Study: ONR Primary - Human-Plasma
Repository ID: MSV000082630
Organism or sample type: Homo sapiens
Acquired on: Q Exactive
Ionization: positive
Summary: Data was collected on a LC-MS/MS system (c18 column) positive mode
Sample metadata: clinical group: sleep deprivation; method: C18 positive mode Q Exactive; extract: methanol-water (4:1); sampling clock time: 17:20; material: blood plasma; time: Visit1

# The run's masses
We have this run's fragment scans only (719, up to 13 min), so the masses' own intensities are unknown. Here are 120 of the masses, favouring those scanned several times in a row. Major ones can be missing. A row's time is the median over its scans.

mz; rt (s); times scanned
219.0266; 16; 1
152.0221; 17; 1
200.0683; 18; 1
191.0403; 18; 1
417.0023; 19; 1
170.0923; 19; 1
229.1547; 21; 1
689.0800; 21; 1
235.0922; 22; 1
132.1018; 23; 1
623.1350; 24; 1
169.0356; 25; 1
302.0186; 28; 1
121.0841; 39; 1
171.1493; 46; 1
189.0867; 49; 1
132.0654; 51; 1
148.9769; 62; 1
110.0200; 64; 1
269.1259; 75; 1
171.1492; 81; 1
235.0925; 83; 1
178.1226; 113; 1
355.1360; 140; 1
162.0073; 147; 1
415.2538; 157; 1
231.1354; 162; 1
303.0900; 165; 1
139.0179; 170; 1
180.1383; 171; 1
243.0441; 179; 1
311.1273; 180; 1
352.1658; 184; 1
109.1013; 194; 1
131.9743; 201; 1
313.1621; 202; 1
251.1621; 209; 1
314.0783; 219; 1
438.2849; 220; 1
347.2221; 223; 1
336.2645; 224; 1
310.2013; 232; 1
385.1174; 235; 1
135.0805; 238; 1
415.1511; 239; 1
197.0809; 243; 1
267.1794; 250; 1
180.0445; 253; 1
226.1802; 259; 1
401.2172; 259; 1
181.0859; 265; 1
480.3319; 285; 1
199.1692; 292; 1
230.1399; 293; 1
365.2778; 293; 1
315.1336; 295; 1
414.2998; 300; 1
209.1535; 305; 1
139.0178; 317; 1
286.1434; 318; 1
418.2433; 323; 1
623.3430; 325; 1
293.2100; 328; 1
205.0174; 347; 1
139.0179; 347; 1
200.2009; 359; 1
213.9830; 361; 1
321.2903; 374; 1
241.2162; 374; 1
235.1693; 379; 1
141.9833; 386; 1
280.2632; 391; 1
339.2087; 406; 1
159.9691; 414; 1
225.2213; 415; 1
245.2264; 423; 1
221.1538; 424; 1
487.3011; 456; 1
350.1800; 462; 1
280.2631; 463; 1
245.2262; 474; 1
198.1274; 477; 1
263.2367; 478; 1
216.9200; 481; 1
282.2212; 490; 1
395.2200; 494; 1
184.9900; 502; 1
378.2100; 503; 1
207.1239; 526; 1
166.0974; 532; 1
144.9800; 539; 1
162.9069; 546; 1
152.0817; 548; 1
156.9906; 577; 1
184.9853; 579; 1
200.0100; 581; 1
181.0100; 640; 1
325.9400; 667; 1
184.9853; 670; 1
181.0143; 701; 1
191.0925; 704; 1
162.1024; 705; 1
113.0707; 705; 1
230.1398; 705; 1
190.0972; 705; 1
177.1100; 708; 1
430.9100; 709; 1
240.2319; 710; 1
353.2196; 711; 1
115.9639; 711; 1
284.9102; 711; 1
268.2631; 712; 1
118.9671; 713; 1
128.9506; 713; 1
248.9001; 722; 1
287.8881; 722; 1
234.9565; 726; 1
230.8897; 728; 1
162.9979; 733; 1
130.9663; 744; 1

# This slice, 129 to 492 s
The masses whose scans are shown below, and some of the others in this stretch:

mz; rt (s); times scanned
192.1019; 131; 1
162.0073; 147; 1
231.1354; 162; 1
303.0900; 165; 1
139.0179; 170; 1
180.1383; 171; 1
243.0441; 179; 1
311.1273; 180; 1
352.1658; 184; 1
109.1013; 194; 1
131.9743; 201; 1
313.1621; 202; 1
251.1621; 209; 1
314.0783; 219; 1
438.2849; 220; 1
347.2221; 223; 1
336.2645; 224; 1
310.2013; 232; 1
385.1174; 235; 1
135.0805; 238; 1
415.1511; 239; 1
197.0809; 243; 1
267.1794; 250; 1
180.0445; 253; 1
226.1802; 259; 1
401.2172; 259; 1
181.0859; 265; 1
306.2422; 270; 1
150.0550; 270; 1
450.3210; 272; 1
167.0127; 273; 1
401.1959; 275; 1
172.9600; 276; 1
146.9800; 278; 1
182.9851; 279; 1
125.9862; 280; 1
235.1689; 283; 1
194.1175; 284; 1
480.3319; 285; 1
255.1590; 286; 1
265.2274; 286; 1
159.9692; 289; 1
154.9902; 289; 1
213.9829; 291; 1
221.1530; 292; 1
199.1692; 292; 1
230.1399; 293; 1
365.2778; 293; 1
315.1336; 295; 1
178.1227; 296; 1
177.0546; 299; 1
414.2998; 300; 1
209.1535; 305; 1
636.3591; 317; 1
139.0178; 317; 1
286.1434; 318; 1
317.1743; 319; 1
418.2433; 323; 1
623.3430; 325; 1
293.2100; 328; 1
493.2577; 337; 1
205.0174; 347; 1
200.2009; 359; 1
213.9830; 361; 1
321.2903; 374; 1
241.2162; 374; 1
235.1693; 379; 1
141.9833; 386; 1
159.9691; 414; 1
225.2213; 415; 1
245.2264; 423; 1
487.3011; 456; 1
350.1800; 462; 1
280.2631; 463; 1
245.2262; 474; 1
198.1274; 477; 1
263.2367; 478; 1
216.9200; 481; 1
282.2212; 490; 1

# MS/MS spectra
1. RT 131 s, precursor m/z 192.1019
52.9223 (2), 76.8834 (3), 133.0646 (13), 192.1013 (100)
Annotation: Composition C11H14NO2+; not identified further. Confidence 0.99.
Peak formulas, by exact mass: 133.0646 C9H9O+ | 192.1013 C11H14NO2+ precursor

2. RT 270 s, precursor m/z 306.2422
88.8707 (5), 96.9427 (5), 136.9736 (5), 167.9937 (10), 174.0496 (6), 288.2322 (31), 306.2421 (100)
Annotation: Composition C19H32NO2+; not identified further.

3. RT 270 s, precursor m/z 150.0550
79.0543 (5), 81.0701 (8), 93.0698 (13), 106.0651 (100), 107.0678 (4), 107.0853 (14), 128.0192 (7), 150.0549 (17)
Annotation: C8H8NO2+; most likely C8H7NO2 as [M+H]+. No structure assigned. Confidence 0.93.
Possible structures for C8H7NO2 [M+H]+ (probability): 3-pyridin-1-ium-1-ylprop-2-enoate, O=C([O-])C=C[n+]1ccccc1 0.11 | 6-Amino-1,3-dihydroisobenzofuran-1-one, Nc1ccc2c(c1)C(=O)OC2 0.06 | 1,4-dihydro-3,1-benzoxazin-2-one, O=C1Nc2ccccc2CO1 0.04 | none of these 0.79
Peak formulas, by exact mass: 79.0543 C6H7+ | 106.0651 C7H8N+ | 150.0549 C8H8NO2+ precursor

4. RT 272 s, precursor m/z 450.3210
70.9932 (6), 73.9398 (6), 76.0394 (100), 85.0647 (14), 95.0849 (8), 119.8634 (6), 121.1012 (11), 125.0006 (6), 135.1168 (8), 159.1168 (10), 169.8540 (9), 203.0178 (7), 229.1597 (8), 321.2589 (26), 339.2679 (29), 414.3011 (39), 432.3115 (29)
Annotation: Likely Glycoursodeoxycholic acid, CC(CCC(=O)NCC(=O)O)C1CCC2C3C(O)CC4CC(O)CCC4(C)C3CCC12C or a close isomer (C26H43NO5, [M+H]+). Confidence 0.88. Likely class: Steroids and steroid derivatives.
Peak formulas, by exact mass: 76.0394 C2H6NO2+ | 85.0647 C5H9O+ | 95.0849 C7H11+ | 121.1012 C9H13+ | 135.1168 C10H15+ | 159.1168 C12H15+ | 339.2679 C24H35O+ | 414.3011 C26H40NO3+ | 432.3115 C26H42NO4+

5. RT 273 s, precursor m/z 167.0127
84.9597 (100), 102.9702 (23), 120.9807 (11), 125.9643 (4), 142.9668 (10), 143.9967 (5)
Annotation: Likely inorganic or metal-containing ion. Confidence 0.80.

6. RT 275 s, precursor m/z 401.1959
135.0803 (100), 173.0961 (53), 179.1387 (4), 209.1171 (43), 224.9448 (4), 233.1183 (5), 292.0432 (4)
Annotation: C23H29O6+; most likely C23H28O6 as [M+H]+. No structure assigned. Confidence 0.79. Likely class: Benzene and substituted derivatives.
Peak formulas, by exact mass: 135.0803 C9H11O+ | 173.0961 C12H13O+ | 209.1171 C12H17O3+

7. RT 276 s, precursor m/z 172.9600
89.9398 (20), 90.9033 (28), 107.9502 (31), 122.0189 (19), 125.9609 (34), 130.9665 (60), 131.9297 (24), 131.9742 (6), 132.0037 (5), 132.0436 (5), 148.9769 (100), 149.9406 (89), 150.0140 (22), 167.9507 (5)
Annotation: Likely inorganic or metal-containing ion. Confidence 0.80.

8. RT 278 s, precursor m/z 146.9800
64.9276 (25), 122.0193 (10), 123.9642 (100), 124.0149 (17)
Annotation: Likely inorganic or metal-containing ion. This scan alone may not settle the call. Confidence 0.78.

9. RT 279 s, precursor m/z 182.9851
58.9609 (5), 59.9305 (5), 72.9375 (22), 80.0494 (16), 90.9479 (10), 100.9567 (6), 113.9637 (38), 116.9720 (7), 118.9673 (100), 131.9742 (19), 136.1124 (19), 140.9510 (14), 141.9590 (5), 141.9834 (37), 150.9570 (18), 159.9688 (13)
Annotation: Likely inorganic or metal-containing ion. Confidence 0.80.

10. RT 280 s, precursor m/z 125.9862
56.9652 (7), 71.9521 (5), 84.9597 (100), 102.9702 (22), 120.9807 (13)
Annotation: Reads as calcium adduct ion (CaC3H4NO2+). Confidence 0.65.

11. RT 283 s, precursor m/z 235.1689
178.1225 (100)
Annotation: Tentative composition C15H23O2+. This ion alone may not settle the call. Much of the strong signal is not assigned to this ion.

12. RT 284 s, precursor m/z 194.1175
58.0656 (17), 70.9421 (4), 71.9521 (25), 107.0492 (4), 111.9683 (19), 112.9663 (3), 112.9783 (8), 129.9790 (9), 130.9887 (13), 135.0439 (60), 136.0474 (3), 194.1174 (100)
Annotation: C11H16NO2+; most likely C11H16NO2 as [M]+. No structure assigned. Confidence 0.81.
Possible structures for C11H16NO2 [M]+ (probability): (4-carboxyphenyl)methyl-trimethylazanium, C[N+](C)(C)Cc1ccc(C(=O)O)cc1 0.48 | (3-carboxyphenyl)methyl-trimethylazanium, C[N+](C)(C)Cc1cccc(C(=O)O)c1 0.03 | none of these 0.49
Peak formulas, by exact mass: 58.0656 C3H8N+ | 107.0492 C7H7O+ | 135.0439 C8H7O2+ | 194.1174 C11H16NO2+ precursor

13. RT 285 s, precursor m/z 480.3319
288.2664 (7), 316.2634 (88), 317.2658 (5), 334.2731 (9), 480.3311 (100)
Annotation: Composition C27H46NO6+; not identified further. This scan alone may not settle the call. Confidence 0.91.
Peak formulas, by exact mass: 316.2634 C21H34NO+ | 334.2731 C21H36NO2+ | 480.3311 C27H46NO6+ precursor

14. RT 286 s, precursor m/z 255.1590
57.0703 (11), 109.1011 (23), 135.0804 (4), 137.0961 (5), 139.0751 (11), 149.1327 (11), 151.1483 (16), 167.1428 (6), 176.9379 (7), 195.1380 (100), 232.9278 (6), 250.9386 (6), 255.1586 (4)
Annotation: C14H23O4+; most likely C14H22O4 as [M+H]+. No structure assigned. Confidence 0.89.
Peak formulas, by exact mass: 57.0703 C4H9+ | 109.1011 C8H13+ | 135.0804 C9H11O+ | 137.0961 C9H13O+ | 139.0751 C8H11O2+ | 149.1327 C11H17+ | 151.1483 C11H19+ | 167.1428 C11H19O+ | 195.1380 C12H19O2+ | 255.1586 C14H23O4+ precursor

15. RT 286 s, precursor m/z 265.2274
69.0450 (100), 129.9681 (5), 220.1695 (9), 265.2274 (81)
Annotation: Tentative composition C16H29N2O+. Confidence 0.84.
Peak formulas, by exact mass: 69.0450 C3H5N2+ | 220.1695 C14H22NO+ | 265.2274 C16H29N2O+ precursor

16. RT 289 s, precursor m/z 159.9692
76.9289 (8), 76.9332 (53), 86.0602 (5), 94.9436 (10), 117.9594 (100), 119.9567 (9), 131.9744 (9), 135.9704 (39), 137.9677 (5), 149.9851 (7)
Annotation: Likely inorganic or metal-containing ion. Confidence 0.80.

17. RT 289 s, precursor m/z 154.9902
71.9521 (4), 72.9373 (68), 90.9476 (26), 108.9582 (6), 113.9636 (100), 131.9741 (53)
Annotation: Likely inorganic or metal-containing ion. Confidence 0.80.

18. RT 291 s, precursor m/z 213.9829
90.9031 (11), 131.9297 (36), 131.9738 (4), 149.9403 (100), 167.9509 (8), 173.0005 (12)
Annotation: Likely inorganic or metal-containing ion. Confidence 0.80.

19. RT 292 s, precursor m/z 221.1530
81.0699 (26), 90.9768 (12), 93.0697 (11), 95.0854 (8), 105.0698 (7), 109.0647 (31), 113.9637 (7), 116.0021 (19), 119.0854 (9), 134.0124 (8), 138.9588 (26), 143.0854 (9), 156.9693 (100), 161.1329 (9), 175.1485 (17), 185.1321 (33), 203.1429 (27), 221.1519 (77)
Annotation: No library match. No confident formula. Precursor loses H2O to 203.1429, 2 H2O to 185.1321, CH2O2 to 175.1485. Low-mass fragments fit 161.1329 C12H17+, 119.0854 C9H11+, 109.0647 C7H9O+, 105.0698 C8H9+, 95.0854 C7H11+, 93.0697 C7H9+, 81.0699 C6H9+.

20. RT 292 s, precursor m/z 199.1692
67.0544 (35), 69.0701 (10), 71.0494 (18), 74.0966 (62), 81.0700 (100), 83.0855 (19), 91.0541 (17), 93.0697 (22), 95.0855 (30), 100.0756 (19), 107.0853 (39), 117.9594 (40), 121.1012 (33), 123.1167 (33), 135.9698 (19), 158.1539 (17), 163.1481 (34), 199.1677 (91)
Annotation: C12H23O2+; most likely C12H22O2 as [M+H]+. No structure assigned. Confidence 0.83.
Peak formulas, by exact mass: 67.0544 C5H7+ | 69.0701 C5H9+ | 71.0494 C4H7O+ | 81.0700 C6H9+ | 83.0855 C6H11+ | 91.0541 C7H7+ | 93.0697 C7H9+ | 95.0855 C7H11+ | 107.0853 C8H11+ | 121.1012 C9H13+ | 123.1167 C9H15+ | 163.1481 C12H19+ | 199.1677 C12H23O2+ precursor

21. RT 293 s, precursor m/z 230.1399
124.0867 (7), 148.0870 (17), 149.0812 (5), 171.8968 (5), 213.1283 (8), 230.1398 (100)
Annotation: C12H16N5+; most likely C12H15N5 as [M+H]+. No structure assigned. Confidence 0.84.
Peak formulas, by exact mass: 124.0867 C6H10N3+ | 148.0870 C8H10N3+ | 149.0812 C7H9N4+ | 230.1398 C12H16N5+ precursor

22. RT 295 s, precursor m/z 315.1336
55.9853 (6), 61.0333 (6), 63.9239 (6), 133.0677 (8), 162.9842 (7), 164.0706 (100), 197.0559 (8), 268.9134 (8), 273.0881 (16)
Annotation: C17H19N2O4+; most likely C17H18N2O4 as [M+H]+. No structure assigned. Confidence 0.82.
Possible structures for C17H18N2O4 [M+H]+ (probability): COC(=O)Nc1ccc(Cc2ccc(NC(=O)OC)cc2)cc1 0.16 | none of these 0.84
Peak formulas, by exact mass: 164.0706 C9H10NO2+ | 197.0559 C8H9N2O4+

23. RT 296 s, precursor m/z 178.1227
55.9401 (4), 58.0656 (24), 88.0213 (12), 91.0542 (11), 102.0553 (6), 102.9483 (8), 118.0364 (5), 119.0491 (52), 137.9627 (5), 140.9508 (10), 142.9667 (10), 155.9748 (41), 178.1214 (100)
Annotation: Composition C11H16NO+; not identified further.

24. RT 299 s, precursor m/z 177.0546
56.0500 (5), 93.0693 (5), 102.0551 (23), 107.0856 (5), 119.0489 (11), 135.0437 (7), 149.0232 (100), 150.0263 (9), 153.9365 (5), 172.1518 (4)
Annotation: Likely Monoethyl phthalate, CCOC(=O)c1ccccc1C(=O)O (C10H10O4, [M+H-H2O]+). Confidence 0.72.
Possible structures for C10H10O4 [M+H-H2O]+ (probability): Monoethyl phthalate, CCOC(=O)c1ccccc1C(=O)O 0.72 | none of these 0.28
Peak formulas, by exact mass: 93.0693 C7H9+ | 119.0489 C8H7O+ | 135.0437 C8H7O2+ | 149.0232 C8H5O3+

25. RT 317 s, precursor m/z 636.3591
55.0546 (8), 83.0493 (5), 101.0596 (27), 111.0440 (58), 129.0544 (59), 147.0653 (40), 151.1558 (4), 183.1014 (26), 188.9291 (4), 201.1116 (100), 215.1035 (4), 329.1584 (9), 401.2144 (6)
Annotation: C30H54NO13+; most likely C30H50O13 as [M+NH4]+. No structure assigned. Confidence 0.94.
Possible structures for C30H50O13 [M+NH4]+ (probability): O=C(O)CCCCC(=O)OCCCCOC(=O)CCCCC(=O)OCCCCOC(=O)CCCCC(=O)OCCCCO (in silico) 0.19 | none of these 0.81
Peak formulas, by exact mass: 55.0546 C4H7+ | 83.0493 C5H7O+ | 101.0596 C5H9O2+ | 111.0440 C6H7O2+ | 129.0544 C6H9O3+ | 147.0653 C6H11O4+ | 183.1014 C10H15O3+ | 201.1116 C10H17O4+ | 329.1584 C16H25O7+

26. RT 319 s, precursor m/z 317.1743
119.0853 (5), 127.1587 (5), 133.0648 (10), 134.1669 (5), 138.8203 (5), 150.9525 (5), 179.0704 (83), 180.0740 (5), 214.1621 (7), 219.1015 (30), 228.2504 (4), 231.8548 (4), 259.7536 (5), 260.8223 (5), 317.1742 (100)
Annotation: Composition C19H25O4+; not identified further. Confidence 0.91.
Possible structures for C19H24O4 [M+H]+ (probability): C=CCc1cccc(O)c1C(=O)OC(CC=C)C(C)(C)C(C)=O 0.08 | CCCc1cc2c(c(O)c1C(=O)O)C1C=CCCC1C(C)(C)O2 0.06 | COc1cc2c(c3c1CC(C)C(C)(CCC(C)=O)C3)COC2=O 0.04 | none of these 0.82
Peak formulas, by exact mass: 119.0853 C9H11+ | 133.0648 C9H9O+ | 179.0704 C10H11O3+ | 219.1015 C13H15O3+ | 317.1742 C19H25O4+ precursor

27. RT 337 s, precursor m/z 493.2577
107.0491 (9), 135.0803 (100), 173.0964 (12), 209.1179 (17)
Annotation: C30H37O6+; most likely C30H36O6 as [M+H]+. No structure assigned. Confidence 0.92. Likely class: Benzene and substituted derivatives.
Possible structures for C30H36O6 [M+H]+ (probability): C=C(C)c1ccc(OCC(O)COc2ccc(C(C)(C)c3ccc(OCC(O)CO)cc3)cc2)cc1 (in silico) 0.18 | none of these 0.82
Peak formulas, by exact mass: 107.0491 C7H7O+ | 135.0803 C9H11O+ | 173.0964 C12H13O+ | 209.1179 C12H17O3+

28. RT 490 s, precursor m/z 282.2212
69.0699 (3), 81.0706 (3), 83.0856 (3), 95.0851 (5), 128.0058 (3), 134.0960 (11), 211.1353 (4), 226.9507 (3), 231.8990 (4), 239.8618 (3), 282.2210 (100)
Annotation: Composition C20H28N+; not identified further. Confidence 0.91.
Possible structures for C20H27N [M+H]+ (probability): DBDPA, CC(C)(C)c1ccc(Nc2ccc(C(C)(C)C)cc2)cc1 0.11 | none of these 0.89
Peak formulas, by exact mass: 69.0699 C5H9+ | 81.0706 C6H9+ | 83.0856 C6H11+ | 95.0851 C7H11+ | 134.0960 C9H12N+ | 211.1353 C15H17N+• | 282.2210 C20H28N+ precursor

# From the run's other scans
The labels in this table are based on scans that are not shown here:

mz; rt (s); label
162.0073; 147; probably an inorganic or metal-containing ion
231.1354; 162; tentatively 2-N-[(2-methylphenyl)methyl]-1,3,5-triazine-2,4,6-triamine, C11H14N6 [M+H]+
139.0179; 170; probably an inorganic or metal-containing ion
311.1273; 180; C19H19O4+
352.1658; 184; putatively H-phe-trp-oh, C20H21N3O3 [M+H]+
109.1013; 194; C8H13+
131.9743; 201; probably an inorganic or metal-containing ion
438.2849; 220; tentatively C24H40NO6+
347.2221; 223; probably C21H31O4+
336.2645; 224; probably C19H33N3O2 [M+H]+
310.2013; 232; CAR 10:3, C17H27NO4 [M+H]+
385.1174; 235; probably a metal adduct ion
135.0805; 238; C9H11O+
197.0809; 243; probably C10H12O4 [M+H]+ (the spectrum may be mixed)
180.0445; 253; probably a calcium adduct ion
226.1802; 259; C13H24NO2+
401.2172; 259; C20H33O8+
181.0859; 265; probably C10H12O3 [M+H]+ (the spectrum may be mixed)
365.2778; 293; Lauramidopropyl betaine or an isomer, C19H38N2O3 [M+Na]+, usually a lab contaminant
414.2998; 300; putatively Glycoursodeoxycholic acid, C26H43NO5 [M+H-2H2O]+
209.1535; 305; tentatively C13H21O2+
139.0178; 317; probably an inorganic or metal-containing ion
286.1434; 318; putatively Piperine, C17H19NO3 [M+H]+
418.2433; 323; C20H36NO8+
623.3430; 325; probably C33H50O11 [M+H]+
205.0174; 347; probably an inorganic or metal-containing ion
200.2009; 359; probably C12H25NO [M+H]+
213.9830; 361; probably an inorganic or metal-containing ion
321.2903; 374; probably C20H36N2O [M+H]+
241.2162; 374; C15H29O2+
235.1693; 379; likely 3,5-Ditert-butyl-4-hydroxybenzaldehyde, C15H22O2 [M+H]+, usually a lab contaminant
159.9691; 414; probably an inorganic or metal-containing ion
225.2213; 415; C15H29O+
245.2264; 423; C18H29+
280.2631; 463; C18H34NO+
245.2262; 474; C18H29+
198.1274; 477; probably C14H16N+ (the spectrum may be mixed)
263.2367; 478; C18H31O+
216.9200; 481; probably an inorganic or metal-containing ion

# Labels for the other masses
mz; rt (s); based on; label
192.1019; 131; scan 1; C11H14NO2+
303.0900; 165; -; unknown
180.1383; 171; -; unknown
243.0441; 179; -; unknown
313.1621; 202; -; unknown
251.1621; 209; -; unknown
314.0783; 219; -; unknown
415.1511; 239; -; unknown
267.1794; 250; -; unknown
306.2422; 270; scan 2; probably C19H32NO2+
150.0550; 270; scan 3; probably C8H7NO2 [M+H]+
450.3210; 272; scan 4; likely Glycoursodeoxycholic acid or an isomer, C26H43NO5 [M+H]+
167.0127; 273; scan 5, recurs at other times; probably an inorganic or metal-containing ion (perhaps background, or a peak's tail)
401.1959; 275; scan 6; probably C23H28O6 [M+H]+
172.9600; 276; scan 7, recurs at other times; probably an inorganic or metal-containing ion (perhaps background, or a peak's tail)
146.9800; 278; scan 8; probably an inorganic or metal-containing ion
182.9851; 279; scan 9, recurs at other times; probably an inorganic or metal-containing ion (perhaps background, or a peak's tail)
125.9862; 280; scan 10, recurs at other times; probably a calcium adduct ion (perhaps background, or a peak's tail)
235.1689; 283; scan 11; tentatively C15H23O2+ (the spectrum may be mixed)
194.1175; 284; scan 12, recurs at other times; probably C11H16NO2 [M]+ (perhaps background, or a peak's tail)
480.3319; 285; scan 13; probably C27H46NO6+
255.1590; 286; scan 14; probably C14H22O4 [M+H]+
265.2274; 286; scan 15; tentatively C16H29N2O+
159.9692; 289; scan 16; probably an inorganic or metal-containing ion
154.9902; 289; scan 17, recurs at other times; probably an inorganic or metal-containing ion (perhaps background, or a peak's tail)
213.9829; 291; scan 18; probably an inorganic or metal-containing ion
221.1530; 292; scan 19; unknown
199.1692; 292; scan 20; probably C12H22O2 [M+H]+
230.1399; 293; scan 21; probably C12H15N5 [M+H]+
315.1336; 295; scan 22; probably C17H18N2O4 [M+H]+
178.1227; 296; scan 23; probably C11H16NO+
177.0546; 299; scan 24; likely Monoethyl phthalate, C10H10O4 [M+H-H2O]+, usually a lab contaminant
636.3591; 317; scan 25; probably C30H50O13 [M+NH4]+
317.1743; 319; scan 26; C19H25O4+
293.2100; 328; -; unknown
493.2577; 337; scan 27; probably C30H36O6 [M+H]+
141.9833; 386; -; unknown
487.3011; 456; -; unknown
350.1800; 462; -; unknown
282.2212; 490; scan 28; C20H28N+